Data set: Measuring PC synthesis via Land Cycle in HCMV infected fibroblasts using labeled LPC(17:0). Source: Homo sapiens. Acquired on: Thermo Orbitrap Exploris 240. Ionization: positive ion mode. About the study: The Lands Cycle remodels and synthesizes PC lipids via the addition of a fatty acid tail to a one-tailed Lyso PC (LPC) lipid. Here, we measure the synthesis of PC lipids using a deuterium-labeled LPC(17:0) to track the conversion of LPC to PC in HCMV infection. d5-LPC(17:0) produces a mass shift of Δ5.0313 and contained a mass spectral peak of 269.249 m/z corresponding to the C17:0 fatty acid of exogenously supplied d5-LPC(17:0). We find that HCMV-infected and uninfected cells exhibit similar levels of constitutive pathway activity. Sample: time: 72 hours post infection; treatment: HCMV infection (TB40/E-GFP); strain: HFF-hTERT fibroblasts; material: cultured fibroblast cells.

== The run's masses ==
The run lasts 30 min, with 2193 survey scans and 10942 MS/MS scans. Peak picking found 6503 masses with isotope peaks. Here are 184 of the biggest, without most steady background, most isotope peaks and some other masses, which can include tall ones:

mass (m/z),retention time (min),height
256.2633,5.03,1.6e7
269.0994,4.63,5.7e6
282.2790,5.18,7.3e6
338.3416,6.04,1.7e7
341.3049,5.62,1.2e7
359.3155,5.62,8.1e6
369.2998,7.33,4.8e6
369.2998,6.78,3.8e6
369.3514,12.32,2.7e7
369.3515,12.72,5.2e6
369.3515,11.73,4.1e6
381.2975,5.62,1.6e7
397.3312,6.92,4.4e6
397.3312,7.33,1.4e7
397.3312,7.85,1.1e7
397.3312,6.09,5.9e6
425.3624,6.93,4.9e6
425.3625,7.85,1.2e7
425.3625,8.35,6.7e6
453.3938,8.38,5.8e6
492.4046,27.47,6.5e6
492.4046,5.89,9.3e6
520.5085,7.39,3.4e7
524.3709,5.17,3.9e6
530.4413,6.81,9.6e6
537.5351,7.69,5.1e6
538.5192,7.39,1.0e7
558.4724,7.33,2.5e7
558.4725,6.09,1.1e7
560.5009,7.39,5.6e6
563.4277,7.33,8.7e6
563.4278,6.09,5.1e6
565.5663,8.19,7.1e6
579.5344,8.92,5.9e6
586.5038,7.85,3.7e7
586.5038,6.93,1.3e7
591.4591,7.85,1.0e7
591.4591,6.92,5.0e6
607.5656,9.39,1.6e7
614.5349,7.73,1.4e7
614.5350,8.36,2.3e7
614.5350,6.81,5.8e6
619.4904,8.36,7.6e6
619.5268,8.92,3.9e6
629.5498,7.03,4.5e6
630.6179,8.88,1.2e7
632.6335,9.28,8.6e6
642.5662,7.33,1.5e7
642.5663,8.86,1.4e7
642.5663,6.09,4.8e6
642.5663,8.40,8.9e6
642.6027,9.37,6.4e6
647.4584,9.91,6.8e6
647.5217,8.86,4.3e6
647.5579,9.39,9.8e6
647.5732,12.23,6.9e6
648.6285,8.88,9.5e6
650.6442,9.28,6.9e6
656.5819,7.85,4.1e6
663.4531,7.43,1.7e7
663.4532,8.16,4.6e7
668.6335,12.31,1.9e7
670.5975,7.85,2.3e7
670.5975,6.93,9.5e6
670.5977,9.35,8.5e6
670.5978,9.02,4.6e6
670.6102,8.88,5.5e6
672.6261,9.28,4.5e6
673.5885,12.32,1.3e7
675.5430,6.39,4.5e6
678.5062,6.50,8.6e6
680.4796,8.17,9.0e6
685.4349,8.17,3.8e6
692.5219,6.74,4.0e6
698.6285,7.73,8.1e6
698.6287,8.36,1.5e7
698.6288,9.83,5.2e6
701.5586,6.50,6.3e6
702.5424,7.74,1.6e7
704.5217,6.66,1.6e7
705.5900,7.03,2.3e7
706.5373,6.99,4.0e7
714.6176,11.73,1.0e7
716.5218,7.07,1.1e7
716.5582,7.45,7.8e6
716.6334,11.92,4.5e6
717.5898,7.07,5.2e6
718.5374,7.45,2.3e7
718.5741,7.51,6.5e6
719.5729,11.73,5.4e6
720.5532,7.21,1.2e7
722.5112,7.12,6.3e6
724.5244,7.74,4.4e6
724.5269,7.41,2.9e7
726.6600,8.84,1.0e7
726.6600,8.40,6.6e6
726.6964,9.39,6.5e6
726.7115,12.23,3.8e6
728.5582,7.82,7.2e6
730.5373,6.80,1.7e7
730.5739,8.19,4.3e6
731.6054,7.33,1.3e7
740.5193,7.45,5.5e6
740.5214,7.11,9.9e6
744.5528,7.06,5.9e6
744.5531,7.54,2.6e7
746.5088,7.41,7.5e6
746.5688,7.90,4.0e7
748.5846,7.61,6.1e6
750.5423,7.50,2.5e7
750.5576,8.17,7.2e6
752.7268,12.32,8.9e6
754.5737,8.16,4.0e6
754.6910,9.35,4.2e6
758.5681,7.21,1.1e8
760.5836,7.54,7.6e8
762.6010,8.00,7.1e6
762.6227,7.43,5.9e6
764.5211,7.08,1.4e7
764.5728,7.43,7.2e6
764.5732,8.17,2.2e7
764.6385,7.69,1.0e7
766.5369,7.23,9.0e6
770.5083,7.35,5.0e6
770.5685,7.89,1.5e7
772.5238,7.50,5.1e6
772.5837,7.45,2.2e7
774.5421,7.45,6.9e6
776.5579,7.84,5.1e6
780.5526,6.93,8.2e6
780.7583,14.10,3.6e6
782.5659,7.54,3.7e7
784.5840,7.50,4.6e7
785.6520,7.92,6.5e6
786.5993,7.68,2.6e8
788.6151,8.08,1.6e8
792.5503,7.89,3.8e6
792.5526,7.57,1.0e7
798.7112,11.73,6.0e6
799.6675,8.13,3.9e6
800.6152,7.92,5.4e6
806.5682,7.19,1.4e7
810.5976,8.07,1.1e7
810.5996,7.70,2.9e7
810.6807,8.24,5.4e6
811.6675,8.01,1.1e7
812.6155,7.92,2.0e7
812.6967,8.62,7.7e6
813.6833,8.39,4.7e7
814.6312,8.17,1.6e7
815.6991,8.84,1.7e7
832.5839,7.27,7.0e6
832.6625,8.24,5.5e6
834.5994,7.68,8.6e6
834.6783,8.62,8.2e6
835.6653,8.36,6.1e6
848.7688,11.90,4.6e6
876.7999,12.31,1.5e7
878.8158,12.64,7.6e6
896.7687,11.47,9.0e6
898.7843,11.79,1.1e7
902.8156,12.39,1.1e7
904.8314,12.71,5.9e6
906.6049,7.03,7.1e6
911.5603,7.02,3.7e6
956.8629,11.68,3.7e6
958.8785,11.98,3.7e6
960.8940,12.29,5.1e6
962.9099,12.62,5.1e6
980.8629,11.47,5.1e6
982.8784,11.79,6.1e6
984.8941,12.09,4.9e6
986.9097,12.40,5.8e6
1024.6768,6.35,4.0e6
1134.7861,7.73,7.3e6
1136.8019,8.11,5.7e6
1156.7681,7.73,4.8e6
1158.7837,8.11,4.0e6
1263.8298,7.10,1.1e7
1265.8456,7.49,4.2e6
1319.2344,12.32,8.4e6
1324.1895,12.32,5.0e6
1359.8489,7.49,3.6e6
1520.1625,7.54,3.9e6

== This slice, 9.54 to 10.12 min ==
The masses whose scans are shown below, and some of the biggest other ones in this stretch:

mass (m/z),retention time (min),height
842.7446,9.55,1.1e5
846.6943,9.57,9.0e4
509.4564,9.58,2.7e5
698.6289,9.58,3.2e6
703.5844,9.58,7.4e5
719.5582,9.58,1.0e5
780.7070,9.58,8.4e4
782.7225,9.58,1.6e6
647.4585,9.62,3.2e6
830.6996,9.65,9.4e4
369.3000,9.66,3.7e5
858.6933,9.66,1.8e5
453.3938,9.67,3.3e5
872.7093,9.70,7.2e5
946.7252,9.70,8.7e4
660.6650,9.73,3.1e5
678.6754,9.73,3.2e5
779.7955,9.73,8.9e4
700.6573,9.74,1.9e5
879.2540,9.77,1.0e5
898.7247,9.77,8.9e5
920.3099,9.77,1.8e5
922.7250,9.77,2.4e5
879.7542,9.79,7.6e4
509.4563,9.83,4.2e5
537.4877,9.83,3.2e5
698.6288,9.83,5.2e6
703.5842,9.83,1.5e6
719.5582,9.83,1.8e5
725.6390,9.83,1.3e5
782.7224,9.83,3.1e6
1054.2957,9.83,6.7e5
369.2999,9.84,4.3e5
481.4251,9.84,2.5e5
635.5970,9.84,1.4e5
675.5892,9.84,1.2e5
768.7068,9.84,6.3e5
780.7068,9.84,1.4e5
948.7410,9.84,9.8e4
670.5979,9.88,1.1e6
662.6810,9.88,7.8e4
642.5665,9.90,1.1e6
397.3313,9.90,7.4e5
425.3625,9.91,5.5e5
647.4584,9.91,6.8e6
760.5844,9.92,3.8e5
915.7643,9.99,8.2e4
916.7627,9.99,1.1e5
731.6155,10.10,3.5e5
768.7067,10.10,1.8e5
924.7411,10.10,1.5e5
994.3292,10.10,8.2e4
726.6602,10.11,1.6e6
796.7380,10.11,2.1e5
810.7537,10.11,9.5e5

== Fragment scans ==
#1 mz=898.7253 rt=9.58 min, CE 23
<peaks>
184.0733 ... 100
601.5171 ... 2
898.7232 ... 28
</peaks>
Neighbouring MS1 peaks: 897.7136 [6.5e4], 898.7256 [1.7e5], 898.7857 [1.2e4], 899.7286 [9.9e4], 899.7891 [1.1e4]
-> Level 3: PC 44:2 | C52H100NO8P | [M+H]+.
Fragment ions: 898.7232 C52H101NO8P+ (precursor) | 184.0733 C5H15NO4P+

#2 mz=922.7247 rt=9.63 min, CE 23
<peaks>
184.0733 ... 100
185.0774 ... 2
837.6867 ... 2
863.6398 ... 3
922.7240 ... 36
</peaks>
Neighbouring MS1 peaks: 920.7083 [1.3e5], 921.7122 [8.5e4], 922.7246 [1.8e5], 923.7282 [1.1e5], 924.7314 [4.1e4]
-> Lipid: PC 46:4 (C54H100NO8P, [M+H]+).
Fragment ions: 922.7240 C54H101NO8P+ (precursor) | 184.0733 C5H15NO4P+

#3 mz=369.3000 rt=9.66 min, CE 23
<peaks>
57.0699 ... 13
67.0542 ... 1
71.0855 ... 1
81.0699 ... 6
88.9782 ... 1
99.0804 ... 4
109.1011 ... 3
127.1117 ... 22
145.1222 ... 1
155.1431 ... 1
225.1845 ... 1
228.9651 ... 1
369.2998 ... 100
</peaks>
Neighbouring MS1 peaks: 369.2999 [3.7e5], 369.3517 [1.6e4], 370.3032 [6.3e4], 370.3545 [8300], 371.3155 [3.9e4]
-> Ion formula C22H41O4+; adduct and structure open. Estimated probability 1.00. Likely class: Fatty Acyls.
Fragment ions: 369.2998 C22H41O4+ (precursor) | 225.1845 C14H25O2+ | 155.1431 C10H19O+ | 127.1117 C8H15O+ | 109.1011 C8H13+ | 99.0804 C6H11O+ | 81.0699 C6H9+ | 57.0699 C4H9+

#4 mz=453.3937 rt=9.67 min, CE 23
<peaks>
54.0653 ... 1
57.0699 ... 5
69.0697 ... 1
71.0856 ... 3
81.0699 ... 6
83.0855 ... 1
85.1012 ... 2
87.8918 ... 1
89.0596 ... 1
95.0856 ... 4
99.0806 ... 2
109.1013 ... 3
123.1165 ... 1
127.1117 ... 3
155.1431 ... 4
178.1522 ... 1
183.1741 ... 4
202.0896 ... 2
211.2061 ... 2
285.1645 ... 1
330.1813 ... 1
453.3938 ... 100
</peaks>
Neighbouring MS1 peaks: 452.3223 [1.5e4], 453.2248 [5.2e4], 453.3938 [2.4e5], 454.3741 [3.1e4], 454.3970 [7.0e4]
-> Ion formula C28H53O4+; adduct and structure open. Possibly formed in the source. Estimated probability 0.94.
Fragment ions: 453.3938 C28H53O4+ (precursor) | 211.2061 C14H27O+ | 183.1741 C12H23O+ | 155.1431 C10H19O+ | 127.1117 C8H15O+ | 123.1165 C9H15+ | 109.1013 C8H13+ | 99.0806 C6H11O+ | 95.0856 C7H11+ | 85.1012 C6H13+ | 83.0855 C6H11+ | 81.0699 C6H9+ | 71.0856 C5H11+ | 69.0697 C5H9+ | 57.0699 C4H9+

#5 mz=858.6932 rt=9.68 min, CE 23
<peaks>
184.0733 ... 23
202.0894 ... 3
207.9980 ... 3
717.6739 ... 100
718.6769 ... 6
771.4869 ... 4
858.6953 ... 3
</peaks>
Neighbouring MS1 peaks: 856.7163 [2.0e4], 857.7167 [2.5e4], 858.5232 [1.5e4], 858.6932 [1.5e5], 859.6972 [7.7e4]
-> Ion formula C49H97NO8P+; adduct and structure open. Estimated probability 1.00. Likely class: Glycerophospholipids.
Fragment ions: 858.6953 C49H97NO8P+ (precursor) | 717.6739 C47H89O4+ | 184.0733 C5H15NO4P+

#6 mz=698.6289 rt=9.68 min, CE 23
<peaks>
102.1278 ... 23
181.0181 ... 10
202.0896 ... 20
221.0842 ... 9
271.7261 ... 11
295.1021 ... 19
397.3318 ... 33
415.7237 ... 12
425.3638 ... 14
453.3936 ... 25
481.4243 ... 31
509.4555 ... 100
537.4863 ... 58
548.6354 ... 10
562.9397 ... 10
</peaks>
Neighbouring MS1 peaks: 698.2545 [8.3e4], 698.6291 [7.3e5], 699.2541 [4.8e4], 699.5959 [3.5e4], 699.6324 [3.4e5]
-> Ion formula C42H84NO6+; adduct and structure open. Estimated probability 0.99.
Fragment ions: 537.4863 C34H65O4+ | 509.4555 C32H61O4+ | 481.4243 C30H57O4+ | 453.3936 C28H53O4+ | 425.3638 C26H49O4+ | 397.3318 C24H45O4+

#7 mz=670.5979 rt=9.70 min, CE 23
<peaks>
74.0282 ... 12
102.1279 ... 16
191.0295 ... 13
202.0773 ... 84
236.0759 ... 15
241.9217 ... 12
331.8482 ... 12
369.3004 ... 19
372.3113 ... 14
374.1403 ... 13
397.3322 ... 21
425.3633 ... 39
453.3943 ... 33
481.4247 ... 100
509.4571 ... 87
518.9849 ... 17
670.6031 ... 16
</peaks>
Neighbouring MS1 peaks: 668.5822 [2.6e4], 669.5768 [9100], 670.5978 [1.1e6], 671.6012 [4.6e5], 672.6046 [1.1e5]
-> Ion C40H80NO6+, likely [M+NH4]+ of C40H76O6; structure open. Estimated probability 0.94.
Fragment ions: 670.6031 C40H80NO6+ (precursor) | 509.4571 C32H61O4+ | 481.4247 C30H57O4+ | 453.3943 C28H53O4+ | 425.3633 C26H49O4+ | 397.3322 C24H45O4+ | 372.3113 C21H42NO4+ | 369.3004 C22H41O4+

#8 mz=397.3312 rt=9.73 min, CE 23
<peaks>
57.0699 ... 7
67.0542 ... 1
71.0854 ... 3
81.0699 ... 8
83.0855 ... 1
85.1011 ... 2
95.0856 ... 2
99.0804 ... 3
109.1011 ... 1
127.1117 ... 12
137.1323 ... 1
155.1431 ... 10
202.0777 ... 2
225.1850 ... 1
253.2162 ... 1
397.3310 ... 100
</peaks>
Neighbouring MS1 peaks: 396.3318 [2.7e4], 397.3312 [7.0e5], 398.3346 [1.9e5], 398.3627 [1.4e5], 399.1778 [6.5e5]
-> Ion formula C24H45O4+; adduct and structure open. Possibly formed in the source. Estimated probability 0.99.
Fragment ions: 397.3310 C24H45O4+ (precursor) | 253.2162 C16H29O2+ | 225.1850 C14H25O2+ | 155.1431 C10H19O+ | 137.1323 C10H17+ | 127.1117 C8H15O+ | 109.1011 C8H13+ | 99.0804 C6H11O+ | 95.0856 C7H11+ | 85.1011 C6H13+ | 83.0855 C6H11+ | 81.0699 C6H9+ | 71.0854 C5H11+ | 67.0542 C5H7+ | 57.0699 C4H9+

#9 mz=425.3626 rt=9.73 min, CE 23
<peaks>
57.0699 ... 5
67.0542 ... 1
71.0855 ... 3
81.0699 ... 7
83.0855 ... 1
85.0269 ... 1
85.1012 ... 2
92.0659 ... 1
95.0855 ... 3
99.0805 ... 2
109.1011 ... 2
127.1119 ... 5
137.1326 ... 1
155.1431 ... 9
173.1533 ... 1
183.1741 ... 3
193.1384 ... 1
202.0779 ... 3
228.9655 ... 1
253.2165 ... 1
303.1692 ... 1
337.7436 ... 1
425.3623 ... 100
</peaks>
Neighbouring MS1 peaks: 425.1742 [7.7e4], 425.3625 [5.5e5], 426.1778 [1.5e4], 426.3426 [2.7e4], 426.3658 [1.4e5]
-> Ion formula C26H49O4+; adduct and structure open. Possibly formed in the source. Estimated probability 1.00.
Fragment ions: 425.3623 C26H49O4+ (precursor) | 253.2165 C16H29O2+ | 183.1741 C12H23O+ | 173.1533 C10H21O2+ | 155.1431 C10H19O+ | 137.1326 C10H17+ | 127.1119 C8H15O+ | 109.1011 C8H13+ | 99.0805 C6H11O+ | 95.0855 C7H11+ | 85.1012 C6H13+ | 83.0855 C6H11+ | 81.0699 C6H9+ | 71.0855 C5H11+ | 67.0542 C5H7+ | 57.0699 C4H9+

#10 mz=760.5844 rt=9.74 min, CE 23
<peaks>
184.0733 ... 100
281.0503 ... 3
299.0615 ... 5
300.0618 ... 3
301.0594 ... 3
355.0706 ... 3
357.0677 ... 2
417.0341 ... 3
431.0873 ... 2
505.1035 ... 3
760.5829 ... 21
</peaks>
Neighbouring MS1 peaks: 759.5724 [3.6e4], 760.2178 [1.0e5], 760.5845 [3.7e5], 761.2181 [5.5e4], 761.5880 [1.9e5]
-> PC 34:1, C42H82NO8P, [M+H]+; phosphatidylcholine by its class-specific fragments.
Fragment ions: 760.5829 C42H83NO8P+ (precursor) | 184.0733 C5H15NO4P+

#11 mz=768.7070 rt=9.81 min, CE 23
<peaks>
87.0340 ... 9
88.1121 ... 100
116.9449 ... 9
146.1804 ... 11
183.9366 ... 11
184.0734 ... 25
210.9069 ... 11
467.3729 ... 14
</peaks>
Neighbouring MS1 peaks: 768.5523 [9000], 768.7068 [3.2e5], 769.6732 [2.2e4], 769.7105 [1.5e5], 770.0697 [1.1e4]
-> Ion formula C47H94NO6+; adduct and structure open. Estimated probability 0.93.

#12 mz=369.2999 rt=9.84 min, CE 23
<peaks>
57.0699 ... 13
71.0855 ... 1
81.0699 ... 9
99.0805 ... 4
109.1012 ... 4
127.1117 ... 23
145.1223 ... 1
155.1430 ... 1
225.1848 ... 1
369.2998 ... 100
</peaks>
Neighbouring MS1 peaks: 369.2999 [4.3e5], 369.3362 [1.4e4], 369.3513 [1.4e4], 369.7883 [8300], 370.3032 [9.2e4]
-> Ion formula C22H41O4+; adduct and structure open. Estimated probability 1.00.
Fragment ions: 369.2998 C22H41O4+ (precursor) | 225.1848 C14H25O2+ | 155.1430 C10H19O+ | 127.1117 C8H15O+ | 109.1012 C8H13+ | 99.0805 C6H11O+ | 81.0699 C6H9+ | 71.0855 C5H11+ | 57.0699 C4H9+

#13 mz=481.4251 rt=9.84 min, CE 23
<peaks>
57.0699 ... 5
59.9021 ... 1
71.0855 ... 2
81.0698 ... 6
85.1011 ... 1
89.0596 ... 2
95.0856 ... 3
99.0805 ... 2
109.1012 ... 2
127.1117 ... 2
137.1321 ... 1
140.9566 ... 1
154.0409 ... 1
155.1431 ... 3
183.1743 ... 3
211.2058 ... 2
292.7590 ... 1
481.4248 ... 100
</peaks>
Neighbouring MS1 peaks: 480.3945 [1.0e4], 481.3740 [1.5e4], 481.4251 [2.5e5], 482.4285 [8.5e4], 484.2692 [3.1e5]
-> Ion formula C30H57O4+; adduct and structure open. Possibly formed in the source. Estimated probability 0.99.
Fragment ions: 481.4248 C30H57O4+ (precursor) | 211.2058 C14H27O+ | 183.1743 C12H23O+ | 155.1431 C10H19O+ | 137.1321 C10H17+ | 127.1117 C8H15O+ | 109.1012 C8H13+ | 99.0805 C6H11O+ | 95.0856 C7H11+ | 85.1011 C6H13+ | 81.0698 C6H9+ | 71.0855 C5H11+ | 57.0699 C4H9+

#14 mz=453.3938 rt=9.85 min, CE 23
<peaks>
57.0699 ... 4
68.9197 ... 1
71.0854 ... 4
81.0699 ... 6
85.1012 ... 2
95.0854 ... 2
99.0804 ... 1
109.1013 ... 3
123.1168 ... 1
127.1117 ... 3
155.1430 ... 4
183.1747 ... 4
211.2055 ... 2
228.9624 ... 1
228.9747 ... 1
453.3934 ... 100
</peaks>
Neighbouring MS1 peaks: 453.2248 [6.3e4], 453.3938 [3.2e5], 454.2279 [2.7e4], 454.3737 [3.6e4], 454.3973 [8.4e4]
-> Ion formula C28H53O4+; adduct and structure open. Possibly formed in the source. Estimated probability 0.94.
Fragment ions: 453.3934 C28H53O4+ (precursor) | 211.2055 C14H27O+ | 183.1747 C12H23O+ | 155.1430 C10H19O+ | 127.1117 C8H15O+ | 123.1168 C9H15+ | 109.1013 C8H13+ | 99.0804 C6H11O+ | 95.0854 C7H11+ | 85.1012 C6H13+ | 81.0699 C6H9+ | 71.0854 C5H11+ | 57.0699 C4H9+

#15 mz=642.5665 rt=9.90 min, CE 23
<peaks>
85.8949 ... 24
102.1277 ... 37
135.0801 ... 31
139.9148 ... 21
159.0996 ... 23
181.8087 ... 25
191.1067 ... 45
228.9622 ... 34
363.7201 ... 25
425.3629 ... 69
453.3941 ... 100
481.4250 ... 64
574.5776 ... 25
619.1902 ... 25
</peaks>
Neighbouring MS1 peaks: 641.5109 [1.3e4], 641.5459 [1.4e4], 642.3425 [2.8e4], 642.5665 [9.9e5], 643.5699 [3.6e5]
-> Ion formula C38H76NO6+; adduct and structure open. Estimated probability 1.00.
Fragment ions: 481.4250 C30H57O4+ | 453.3941 C28H53O4+ | 425.3629 C26H49O4+ | 191.1067 C12H15O2+ | 135.0801 C9H11O+

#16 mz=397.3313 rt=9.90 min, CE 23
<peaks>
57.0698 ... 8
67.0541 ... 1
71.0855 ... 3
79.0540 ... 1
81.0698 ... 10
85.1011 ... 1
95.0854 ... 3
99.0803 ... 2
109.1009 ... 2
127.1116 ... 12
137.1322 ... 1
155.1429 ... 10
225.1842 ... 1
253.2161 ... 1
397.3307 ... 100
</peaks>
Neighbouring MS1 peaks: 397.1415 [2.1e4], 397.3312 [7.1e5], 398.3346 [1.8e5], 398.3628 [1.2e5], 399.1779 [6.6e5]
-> Ion formula C24H45O4+; adduct and structure open. Estimated probability 0.99.
Fragment ions: 397.3307 C24H45O4+ (precursor) | 253.2161 C16H29O2+ | 225.1842 C14H25O2+ | 155.1429 C10H19O+ | 137.1322 C10H17+ | 127.1116 C8H15O+ | 109.1009 C8H13+ | 99.0803 C6H11O+ | 95.0854 C7H11+ | 85.1011 C6H13+ | 81.0698 C6H9+ | 79.0540 C6H7+ | 71.0855 C5H11+ | 67.0541 C5H7+ | 57.0698 C4H9+

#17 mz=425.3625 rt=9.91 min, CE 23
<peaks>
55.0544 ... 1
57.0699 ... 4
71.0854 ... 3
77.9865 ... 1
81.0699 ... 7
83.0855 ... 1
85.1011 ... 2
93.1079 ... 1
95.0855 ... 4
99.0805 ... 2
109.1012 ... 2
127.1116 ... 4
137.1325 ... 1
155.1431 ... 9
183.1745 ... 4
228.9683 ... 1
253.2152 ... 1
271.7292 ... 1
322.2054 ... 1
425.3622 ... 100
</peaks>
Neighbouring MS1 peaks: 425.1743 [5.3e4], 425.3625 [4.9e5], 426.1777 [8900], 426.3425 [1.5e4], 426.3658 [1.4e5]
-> Ion formula C26H49O4+; adduct and structure open. Possibly formed in the source. Estimated probability 1.00.
Fragment ions: 425.3622 C26H49O4+ (precursor) | 183.1745 C12H23O+ | 155.1431 C10H19O+ | 137.1325 C10H17+ | 127.1116 C8H15O+ | 109.1012 C8H13+ | 99.0805 C6H11O+ | 95.0855 C7H11+ | 85.1011 C6H13+ | 83.0855 C6H11+ | 81.0699 C6H9+ | 71.0854 C5H11+ | 57.0699 C4H9+ | 55.0544 C4H7+

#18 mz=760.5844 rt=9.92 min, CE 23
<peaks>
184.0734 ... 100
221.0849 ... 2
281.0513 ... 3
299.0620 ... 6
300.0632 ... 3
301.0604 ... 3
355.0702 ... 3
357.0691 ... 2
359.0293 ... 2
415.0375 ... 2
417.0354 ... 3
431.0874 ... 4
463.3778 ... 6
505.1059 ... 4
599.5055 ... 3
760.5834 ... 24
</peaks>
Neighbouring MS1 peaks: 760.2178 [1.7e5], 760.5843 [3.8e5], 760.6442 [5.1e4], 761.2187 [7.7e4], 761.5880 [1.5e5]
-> PC 34:1, C42H82NO8P, [M+H]+; phosphatidylcholine by its class-specific fragments.
Fragment ions: 760.5834 C42H83NO8P+ (precursor) | 463.3778 C29H51O4+ | 184.0734 C5H15NO4P+

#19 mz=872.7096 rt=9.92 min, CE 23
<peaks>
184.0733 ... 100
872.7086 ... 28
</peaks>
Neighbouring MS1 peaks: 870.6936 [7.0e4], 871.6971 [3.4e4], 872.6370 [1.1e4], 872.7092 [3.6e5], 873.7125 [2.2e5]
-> [M+H]+ of PC 42:1, C50H98NO8P (rule-based lipid annotation).
Fragment ions: 872.7086 C50H99NO8P+ (precursor) | 184.0733 C5H15NO4P+

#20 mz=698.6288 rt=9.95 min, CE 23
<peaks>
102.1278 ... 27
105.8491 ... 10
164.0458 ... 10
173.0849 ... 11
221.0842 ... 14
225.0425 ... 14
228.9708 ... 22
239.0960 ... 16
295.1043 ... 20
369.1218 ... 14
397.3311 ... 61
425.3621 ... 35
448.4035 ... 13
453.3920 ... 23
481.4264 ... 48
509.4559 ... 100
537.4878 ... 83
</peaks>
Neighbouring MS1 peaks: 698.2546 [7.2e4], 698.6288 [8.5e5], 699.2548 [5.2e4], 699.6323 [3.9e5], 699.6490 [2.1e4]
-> Ion formula C42H84NO6+; adduct and structure open. Estimated probability 0.99.
Fragment ions: 537.4878 C34H65O4+ | 509.4559 C32H61O4+ | 481.4264 C30H57O4+ | 425.3621 C26H49O4+ | 397.3311 C24H45O4+ | 164.0458 C9H8O3+•

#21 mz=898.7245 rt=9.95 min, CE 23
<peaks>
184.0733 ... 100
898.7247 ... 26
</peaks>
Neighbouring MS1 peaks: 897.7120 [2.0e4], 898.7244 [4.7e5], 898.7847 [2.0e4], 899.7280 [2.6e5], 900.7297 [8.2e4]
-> Ion C52H101NO8P+, likely [M+H]+ of C52H100NO8P; structure open. Estimated probability 0.97.
Fragment ions: 898.7247 C52H101NO8P+ (precursor) | 184.0733 C5H15NO4P+

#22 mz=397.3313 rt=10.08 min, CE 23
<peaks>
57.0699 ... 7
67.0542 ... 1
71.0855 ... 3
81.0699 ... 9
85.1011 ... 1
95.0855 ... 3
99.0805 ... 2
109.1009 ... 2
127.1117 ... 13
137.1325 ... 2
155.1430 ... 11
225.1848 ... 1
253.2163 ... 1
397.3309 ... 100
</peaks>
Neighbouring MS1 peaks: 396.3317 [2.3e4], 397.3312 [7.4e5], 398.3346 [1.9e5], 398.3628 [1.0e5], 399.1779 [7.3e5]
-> Ion formula C24H45O4+; adduct and structure open. Estimated probability 0.99.
Fragment ions: 397.3309 C24H45O4+ (precursor) | 253.2163 C16H29O2+ | 225.1848 C14H25O2+ | 155.1430 C10H19O+ | 137.1325 C10H17+ | 127.1117 C8H15O+ | 109.1009 C8H13+ | 99.0805 C6H11O+ | 95.0855 C7H11+ | 85.1011 C6H13+ | 81.0699 C6H9+ | 71.0855 C5H11+ | 67.0542 C5H7+ | 57.0699 C4H9+

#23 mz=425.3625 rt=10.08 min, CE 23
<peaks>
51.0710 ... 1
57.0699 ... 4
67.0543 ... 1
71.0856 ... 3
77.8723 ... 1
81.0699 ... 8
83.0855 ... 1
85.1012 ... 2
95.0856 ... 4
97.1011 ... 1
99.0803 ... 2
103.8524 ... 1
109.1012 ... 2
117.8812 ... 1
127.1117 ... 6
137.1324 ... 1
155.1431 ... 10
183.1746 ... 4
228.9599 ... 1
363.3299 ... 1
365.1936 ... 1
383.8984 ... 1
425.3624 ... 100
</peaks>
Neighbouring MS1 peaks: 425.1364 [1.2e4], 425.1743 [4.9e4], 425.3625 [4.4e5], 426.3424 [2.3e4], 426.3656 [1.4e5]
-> Ion formula C26H49O4+; adduct and structure open. Possibly formed in the source. Estimated probability 1.00.
Fragment ions: 425.3624 C26H49O4+ (precursor) | 183.1746 C12H23O+ | 155.1431 C10H19O+ | 137.1324 C10H17+ | 127.1117 C8H15O+ | 109.1012 C8H13+ | 99.0803 C6H11O+ | 97.1011 C7H13+ | 95.0856 C7H11+ | 85.1012 C6H13+ | 83.0855 C6H11+ | 81.0699 C6H9+ | 71.0856 C5H11+ | 67.0543 C5H7+ | 57.0699 C4H9+

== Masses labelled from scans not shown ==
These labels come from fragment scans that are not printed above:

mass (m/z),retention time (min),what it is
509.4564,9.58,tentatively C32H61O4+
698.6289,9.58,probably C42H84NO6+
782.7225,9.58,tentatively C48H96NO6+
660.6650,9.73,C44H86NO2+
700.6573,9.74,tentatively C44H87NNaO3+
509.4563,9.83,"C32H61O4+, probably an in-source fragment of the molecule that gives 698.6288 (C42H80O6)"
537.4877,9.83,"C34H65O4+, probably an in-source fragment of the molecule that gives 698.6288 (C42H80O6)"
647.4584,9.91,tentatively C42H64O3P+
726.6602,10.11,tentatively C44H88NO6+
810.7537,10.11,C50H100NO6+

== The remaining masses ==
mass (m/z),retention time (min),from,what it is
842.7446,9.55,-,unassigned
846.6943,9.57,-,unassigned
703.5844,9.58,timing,probably [M+Na]+ of the molecule that gives 698.6289 (C42H80O6)
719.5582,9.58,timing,probably [M+K]+ of the molecule that gives 698.6289 (C42H80O6)
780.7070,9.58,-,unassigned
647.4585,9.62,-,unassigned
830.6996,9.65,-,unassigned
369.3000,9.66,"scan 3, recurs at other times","C22H41O4+ (perhaps background, or a peak's tail)"
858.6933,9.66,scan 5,C49H97NO8P+
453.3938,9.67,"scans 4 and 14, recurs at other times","C28H53O4+ (perhaps background, or a peak's tail)"
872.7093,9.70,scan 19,"PC 42:1, C50H98NO8P [M+H]+"
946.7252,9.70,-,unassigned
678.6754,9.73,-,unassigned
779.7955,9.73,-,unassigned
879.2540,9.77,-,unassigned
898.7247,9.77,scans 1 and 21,"PC 44:2, C52H100NO8P [M+H]+"
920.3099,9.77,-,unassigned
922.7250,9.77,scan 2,"PC 46:4, C54H100NO8P [M+H]+"
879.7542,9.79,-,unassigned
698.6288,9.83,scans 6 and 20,"C42H84NO6+, which with 703.5842, 719.5582, 509.4563 and 537.4877 fits [M+NH4]+ of C42H80O6"
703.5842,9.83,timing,probably [M+Na]+ of the molecule that gives 698.6288 (C42H80O6)
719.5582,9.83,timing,probably [M+K]+ of the molecule that gives 698.6288 (C42H80O6)
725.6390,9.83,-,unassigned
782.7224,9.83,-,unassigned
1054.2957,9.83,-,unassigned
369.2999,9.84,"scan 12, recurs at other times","C22H41O4+ (perhaps background, or a peak's tail)"
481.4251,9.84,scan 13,C30H57O4+
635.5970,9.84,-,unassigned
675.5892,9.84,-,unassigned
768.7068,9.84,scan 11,C47H94NO6+
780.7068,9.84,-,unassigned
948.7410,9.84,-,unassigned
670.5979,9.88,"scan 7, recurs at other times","probably C40H76O6 [M+NH4]+ (perhaps background, or a peak's tail)"
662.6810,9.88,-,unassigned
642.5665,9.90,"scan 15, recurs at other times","C38H76NO6+ (perhaps background, or a peak's tail)"
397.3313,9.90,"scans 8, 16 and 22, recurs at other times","C24H45O4+ (perhaps background, or a peak's tail)"
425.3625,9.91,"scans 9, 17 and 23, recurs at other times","C26H49O4+ (perhaps background, or a peak's tail)"
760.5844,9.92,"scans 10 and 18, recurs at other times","PC 34:1, C42H82NO8P [M+H]+ (perhaps background, or a peak's tail)"
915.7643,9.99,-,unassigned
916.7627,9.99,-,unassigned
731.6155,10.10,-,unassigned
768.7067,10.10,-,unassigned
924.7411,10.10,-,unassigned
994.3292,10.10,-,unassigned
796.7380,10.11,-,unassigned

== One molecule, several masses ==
- At 9.58 min, 3 masses probably come from one molecule, C42H80O6: 698.6289 [M+NH4]+, 703.5844 [M+Na]+ and 719.5582 [M+K]+.
- At 9.83 min, 5 masses probably come from one molecule, C42H80O6: 698.6288 [M+NH4]+, 703.5842 [M+Na]+, 719.5582 [M+K]+, 509.4563 fragment and 537.4877 fragment.